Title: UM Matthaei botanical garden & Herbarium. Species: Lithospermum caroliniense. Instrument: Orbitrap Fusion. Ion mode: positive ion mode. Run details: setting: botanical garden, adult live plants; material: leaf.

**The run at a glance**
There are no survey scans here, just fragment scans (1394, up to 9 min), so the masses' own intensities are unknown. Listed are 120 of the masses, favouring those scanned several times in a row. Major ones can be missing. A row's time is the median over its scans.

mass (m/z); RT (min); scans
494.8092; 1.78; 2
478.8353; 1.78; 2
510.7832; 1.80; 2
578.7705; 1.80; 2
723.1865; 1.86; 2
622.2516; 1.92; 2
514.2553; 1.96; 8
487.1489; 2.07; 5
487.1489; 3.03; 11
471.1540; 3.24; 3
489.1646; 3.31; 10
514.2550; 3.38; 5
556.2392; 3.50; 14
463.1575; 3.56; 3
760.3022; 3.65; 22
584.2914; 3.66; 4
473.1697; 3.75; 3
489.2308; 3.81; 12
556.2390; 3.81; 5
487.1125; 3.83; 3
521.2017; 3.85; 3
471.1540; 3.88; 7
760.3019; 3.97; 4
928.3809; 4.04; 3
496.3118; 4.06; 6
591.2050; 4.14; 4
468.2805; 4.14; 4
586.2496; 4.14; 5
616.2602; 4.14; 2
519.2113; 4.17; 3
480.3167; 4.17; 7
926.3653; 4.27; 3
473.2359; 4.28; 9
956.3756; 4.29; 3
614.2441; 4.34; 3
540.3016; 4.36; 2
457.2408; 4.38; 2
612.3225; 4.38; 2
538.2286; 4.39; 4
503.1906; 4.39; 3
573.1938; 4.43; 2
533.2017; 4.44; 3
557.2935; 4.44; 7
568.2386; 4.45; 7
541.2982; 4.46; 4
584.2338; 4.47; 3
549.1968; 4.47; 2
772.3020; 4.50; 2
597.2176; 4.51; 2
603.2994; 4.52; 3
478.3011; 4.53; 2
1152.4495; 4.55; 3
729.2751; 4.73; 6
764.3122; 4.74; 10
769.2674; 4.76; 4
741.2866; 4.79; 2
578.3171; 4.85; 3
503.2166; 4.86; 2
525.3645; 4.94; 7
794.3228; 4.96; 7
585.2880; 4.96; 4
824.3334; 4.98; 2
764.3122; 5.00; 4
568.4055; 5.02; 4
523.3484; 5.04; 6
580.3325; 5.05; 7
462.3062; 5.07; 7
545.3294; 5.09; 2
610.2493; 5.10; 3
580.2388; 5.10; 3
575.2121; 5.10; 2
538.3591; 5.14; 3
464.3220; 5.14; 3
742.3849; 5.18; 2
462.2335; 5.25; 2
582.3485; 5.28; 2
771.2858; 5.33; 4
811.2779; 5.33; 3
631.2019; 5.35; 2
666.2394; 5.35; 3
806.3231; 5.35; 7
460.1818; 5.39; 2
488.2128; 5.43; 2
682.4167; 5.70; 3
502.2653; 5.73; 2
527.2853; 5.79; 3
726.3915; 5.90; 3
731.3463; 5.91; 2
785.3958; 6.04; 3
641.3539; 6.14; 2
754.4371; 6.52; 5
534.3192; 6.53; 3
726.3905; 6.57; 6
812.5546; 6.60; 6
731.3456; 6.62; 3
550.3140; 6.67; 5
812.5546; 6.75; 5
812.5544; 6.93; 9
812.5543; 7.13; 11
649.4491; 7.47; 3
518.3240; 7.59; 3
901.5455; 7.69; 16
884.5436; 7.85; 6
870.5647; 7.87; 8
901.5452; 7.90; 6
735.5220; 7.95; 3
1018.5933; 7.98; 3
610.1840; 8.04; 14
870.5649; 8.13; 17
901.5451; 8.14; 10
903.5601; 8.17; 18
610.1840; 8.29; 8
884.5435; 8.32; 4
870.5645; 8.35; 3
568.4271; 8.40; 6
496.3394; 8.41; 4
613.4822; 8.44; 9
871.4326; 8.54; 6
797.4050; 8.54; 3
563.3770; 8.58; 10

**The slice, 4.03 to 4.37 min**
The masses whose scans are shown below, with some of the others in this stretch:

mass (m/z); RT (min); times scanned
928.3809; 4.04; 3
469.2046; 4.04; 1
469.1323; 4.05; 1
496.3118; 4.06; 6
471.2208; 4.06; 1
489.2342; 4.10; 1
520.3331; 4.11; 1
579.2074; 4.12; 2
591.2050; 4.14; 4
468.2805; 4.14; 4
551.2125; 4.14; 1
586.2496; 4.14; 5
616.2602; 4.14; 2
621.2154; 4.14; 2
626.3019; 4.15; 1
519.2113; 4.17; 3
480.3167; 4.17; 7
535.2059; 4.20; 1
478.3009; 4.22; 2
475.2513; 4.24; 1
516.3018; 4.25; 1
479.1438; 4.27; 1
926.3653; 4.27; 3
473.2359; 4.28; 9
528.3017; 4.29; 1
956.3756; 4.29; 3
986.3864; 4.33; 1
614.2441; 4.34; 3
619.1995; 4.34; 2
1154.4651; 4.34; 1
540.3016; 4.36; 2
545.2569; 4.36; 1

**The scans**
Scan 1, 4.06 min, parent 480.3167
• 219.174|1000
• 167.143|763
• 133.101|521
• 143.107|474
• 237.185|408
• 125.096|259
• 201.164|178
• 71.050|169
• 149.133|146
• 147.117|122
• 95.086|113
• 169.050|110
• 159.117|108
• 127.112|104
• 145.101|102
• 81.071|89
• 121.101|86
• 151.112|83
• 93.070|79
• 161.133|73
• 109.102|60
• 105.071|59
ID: C23H46NO9+; most likely C23H42O9 as [M+NH4]+. No structure assigned. (p = 0.93)

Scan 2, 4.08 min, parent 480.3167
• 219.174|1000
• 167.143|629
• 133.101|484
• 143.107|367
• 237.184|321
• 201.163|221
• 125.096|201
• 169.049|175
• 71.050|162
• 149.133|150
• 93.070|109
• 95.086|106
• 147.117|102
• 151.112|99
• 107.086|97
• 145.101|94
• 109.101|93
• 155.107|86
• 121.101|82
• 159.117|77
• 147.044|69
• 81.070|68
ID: C23H46NO9+; most likely C23H42O9 as [M+NH4]+. No structure assigned. (p = 0.92)

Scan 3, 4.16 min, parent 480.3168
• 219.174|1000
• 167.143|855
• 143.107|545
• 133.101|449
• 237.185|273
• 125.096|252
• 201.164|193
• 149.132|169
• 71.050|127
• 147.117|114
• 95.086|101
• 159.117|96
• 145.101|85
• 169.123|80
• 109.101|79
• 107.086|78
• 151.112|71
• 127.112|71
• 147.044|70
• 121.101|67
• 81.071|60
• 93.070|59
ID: C23H46NO9+; most likely C23H42O9 as [M+NH4]+. No structure assigned. (p = 0.94)

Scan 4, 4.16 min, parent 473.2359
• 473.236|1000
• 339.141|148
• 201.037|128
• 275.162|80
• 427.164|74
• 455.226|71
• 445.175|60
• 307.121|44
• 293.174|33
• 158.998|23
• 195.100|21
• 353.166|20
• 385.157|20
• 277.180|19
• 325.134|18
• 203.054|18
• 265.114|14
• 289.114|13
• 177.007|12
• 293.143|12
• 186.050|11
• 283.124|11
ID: Precursor loses H2O to 455.226. C21H38NaO10+; most likely C21H38O10 as [M+Na]+. No structure assigned. A better scan would help confirm this. (p = 0.92)

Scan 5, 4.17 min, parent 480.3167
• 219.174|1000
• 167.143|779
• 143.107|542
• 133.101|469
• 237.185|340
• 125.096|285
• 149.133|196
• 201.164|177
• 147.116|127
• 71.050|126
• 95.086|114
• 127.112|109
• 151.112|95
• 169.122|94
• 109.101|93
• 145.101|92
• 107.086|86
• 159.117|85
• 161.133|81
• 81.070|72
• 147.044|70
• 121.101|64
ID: C23H46NO9+; most likely C23H42O9 as [M+NH4]+. No structure assigned. (p = 0.94)

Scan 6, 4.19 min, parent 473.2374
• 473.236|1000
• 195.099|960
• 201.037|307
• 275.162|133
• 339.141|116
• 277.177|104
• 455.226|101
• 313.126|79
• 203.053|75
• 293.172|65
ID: C21H38NaO10+; most likely C21H38O10 as [M+Na]+. No structure assigned. (p = 0.99)

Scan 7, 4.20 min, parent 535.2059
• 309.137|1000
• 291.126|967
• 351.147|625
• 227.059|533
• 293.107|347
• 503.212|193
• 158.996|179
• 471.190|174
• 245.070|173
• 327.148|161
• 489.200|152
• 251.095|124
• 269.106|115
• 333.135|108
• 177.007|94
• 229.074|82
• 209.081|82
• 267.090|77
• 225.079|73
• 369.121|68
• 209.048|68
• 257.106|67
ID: Precursor loses CH2O2 to 489.200, CH2O2 + H2O to 471.190.

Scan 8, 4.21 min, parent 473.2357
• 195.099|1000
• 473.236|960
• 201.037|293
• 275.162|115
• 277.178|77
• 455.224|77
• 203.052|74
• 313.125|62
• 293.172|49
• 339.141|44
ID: C21H38NaO10+; most likely C21H38O10 as [M+Na]+. No structure assigned. (p = 0.99)

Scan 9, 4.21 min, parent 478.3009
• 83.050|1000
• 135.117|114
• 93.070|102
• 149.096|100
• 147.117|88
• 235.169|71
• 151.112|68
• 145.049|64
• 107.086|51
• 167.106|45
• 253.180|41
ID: C23H44NO9+; most likely C23H40O9 as [M+NH4]+. No structure assigned. A better scan would help confirm this. (p = 0.86)

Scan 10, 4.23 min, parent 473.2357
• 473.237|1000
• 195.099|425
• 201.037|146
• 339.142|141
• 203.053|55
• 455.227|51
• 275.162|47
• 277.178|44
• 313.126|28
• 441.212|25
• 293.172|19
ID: C21H38NaO10+; most likely C21H38O10 as [M+Na]+. No structure assigned. (p = 0.98)

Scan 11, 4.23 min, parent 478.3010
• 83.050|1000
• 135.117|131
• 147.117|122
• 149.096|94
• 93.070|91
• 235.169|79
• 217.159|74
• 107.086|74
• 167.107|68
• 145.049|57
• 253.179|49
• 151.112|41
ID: C23H44NO9+; most likely C23H40O9 as [M+NH4]+. No structure assigned. A better scan would help confirm this. (p = 0.86)

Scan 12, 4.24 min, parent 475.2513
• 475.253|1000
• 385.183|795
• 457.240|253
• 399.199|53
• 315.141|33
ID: Precursor loses H2O to 457.240. Best ion formula, uncertain: C21H40NaO10+. This ion alone may not settle the call. (p = 0.85)

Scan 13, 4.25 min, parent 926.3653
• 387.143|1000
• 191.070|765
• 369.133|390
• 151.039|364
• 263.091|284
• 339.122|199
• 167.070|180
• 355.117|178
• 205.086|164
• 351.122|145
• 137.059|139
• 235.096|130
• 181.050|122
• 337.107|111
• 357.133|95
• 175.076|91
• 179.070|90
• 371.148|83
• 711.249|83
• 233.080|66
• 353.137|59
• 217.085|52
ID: C43H60NO21+; most likely C43H56O21 as [M+NH4]+. No structure assigned. (p = 0.95).
Candidates for C43H56O21 [M+NH4]+, with the chance of each: COc1cc(C(O)C(CO)Oc2c(OC)cc(C3OCC4C(c5ccc(OC6OC(CO)C(O)C(O)C6O)c(OC)c5)OCC34)cc2OC)ccc1OC1OC(CO)C(O)C(O)C1O (0.11) | not listed (0.89)

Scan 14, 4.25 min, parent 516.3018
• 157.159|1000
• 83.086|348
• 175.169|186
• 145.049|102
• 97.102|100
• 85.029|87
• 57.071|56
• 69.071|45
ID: C22H46NO12+; most likely C22H42O12 as [M+NH4]+. No structure assigned. (p = 0.95)

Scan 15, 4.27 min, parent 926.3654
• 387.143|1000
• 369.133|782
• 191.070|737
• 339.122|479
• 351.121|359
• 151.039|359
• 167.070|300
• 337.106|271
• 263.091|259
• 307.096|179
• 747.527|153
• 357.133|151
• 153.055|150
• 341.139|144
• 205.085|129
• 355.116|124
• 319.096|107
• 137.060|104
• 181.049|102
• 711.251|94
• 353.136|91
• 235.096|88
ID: C43H60NO21+; most likely C43H56O21 as [M+NH4]+. No structure assigned. (p = 0.94).
Candidates for C43H56O21 [M+NH4]+, with the chance of each: COc1cc(C(O)C(CO)Oc2c(OC)cc(C3OCC4C(c5ccc(OC6OC(CO)C(O)C(O)C6O)c(OC)c5)OCC34)cc2OC)ccc1OC1OC(CO)C(O)C(O)C1O (0.11) | not listed (0.89)

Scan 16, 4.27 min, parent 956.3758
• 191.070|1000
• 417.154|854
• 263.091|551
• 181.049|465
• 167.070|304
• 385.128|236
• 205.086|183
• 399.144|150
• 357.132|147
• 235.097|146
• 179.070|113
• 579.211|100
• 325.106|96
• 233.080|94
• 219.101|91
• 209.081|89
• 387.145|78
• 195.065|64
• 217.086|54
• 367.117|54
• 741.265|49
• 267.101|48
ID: C44H62NO22+; most likely C44H58O22 as [M+NH4]+. No structure assigned. (p = 0.99) Likely class: Lignan glycosides.

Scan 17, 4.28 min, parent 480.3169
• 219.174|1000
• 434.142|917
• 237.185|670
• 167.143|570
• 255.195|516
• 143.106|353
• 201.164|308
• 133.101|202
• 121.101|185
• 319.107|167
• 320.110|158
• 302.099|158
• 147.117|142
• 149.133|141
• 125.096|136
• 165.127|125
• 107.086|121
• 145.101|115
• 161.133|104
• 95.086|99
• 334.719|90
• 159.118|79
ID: C23H46NO9+; most likely C23H42O9 as [M+NH4]+. No structure assigned. (p = 0.88)

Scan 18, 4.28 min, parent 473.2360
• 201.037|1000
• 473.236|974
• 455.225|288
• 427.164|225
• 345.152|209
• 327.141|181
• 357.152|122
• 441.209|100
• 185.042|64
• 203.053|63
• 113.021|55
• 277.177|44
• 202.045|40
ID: C21H38NaO10+; most likely C21H38O10 as [M+Na]+. No structure assigned. (p = 0.97)

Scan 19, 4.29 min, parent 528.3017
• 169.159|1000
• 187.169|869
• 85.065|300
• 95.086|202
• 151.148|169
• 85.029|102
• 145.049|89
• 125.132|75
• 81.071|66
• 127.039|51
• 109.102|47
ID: C23H46NO12+; most likely C23H42O12 as [M+NH4]+. No structure assigned. (p = 0.99)

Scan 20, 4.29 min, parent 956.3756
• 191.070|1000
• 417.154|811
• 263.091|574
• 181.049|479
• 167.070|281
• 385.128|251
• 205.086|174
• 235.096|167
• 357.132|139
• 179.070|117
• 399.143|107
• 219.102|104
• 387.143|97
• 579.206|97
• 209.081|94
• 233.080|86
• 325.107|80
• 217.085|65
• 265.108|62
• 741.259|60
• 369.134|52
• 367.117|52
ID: C44H62NO22+; most likely C44H58O22 as [M+NH4]+. No structure assigned. (p = 0.99)

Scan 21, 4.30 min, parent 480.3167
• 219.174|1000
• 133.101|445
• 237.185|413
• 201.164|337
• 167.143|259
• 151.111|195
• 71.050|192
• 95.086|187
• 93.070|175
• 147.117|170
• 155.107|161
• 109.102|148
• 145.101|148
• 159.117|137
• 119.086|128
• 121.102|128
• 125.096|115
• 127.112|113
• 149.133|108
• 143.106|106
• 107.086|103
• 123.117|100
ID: C23H46NO9+; most likely C23H42O9 as [M+NH4]+. No structure assigned. (p = 0.94)

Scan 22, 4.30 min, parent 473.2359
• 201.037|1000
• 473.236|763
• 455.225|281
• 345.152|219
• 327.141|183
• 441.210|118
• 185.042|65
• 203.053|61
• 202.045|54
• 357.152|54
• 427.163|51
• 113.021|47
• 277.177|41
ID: C21H38NaO10+; most likely C21H38O10 as [M+Na]+. No structure assigned. (p = 0.97)

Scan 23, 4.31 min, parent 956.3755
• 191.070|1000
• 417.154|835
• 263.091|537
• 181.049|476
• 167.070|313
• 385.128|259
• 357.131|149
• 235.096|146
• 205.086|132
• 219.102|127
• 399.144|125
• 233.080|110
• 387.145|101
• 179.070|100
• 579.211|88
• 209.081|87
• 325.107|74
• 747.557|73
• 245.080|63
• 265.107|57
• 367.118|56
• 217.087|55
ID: C44H62NO22+; most likely C44H58O22 as [M+NH4]+. No structure assigned. (p = 0.99) Likely class: Lignan glycosides.

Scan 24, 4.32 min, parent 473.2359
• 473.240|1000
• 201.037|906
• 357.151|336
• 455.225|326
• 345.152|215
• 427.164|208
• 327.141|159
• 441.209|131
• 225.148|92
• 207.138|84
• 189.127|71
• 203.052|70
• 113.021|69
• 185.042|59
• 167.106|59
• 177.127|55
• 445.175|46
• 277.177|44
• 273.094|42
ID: Precursor loses H2O to 455.225. Ranked ion formulas (unconfirmed): C21H38NaO10+, score 0.83. Top candidate: [M+Na]+ of C21H38O10.

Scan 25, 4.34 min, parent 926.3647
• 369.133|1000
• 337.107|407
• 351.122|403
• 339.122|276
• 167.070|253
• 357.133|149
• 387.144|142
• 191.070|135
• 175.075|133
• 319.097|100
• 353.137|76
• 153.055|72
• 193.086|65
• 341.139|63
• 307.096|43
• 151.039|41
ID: C43H60NO21+; most likely C43H56O21 as [M+NH4]+. No structure assigned. (p = 0.93)

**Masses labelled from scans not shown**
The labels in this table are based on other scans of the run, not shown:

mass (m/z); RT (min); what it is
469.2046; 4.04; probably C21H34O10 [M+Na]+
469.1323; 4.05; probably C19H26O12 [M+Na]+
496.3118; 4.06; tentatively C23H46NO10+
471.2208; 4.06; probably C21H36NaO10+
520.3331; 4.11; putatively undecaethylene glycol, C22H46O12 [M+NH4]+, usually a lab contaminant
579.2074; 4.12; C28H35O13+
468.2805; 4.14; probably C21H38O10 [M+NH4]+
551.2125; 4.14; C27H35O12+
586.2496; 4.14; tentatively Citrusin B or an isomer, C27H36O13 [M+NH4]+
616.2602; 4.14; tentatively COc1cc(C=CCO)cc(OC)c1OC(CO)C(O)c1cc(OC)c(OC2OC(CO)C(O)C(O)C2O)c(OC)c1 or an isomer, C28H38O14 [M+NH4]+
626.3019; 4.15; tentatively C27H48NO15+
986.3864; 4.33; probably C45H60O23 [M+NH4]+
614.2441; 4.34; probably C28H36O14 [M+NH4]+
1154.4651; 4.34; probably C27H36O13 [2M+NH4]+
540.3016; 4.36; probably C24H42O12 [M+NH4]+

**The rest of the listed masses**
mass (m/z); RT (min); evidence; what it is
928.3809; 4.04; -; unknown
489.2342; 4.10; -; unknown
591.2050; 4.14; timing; probably [M+Na]+ of the molecule that gives 586.2496 (tentatively Citrusin B or an isomer)
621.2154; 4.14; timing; probably [M+Na]+ of the molecule that gives 616.2602 (C28H38O14)
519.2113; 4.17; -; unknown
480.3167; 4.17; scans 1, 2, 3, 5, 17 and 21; probably C23H42O9 [M+NH4]+
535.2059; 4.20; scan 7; unknown
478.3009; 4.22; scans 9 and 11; probably C23H40O9 [M+NH4]+
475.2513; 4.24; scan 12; tentatively C21H40NaO10+
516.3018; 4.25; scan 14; probably C22H42O12 [M+NH4]+
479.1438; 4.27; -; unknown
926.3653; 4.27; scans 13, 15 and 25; probably C43H56O21 [M+NH4]+
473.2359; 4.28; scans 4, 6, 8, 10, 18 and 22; probably C21H38O10 [M+Na]+
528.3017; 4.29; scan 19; probably C23H42O12 [M+NH4]+
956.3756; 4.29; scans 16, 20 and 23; probably C44H58O22 [M+NH4]+
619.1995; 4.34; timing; probably [M+Na]+ of the molecule that gives 614.2441 (C28H36O14)
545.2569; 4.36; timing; probably [M+Na]+ of the molecule that gives 540.3016 (C24H42O12)

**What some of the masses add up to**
- At 4.14 min, 2 masses probably come from one molecule, tentatively Citrusin B or an isomer (C27H36O13): 586.2496 [M+NH4]+ and 591.2050 [M+Na]+.
- At 4.14 min, 2 masses probably come from one molecule, tentatively COc1cc(C=CCO)cc(OC)c1OC(CO)C(O)c1cc(OC)c(OC2OC(CO)C(O)C(O)C2O)c(OC)c1 or an isomer (C28H38O14): 616.2602 [M+NH4]+ and 621.2154 [M+Na]+.
- At 4.34 min, 2 masses probably come from one molecule, C28H36O14: 614.2441 [M+NH4]+ and 619.1995 [M+Na]+.
- At 4.36 min, 2 masses probably come from one molecule, C24H42O12: 540.3016 [M+NH4]+ and 545.2569 [M+Na]+.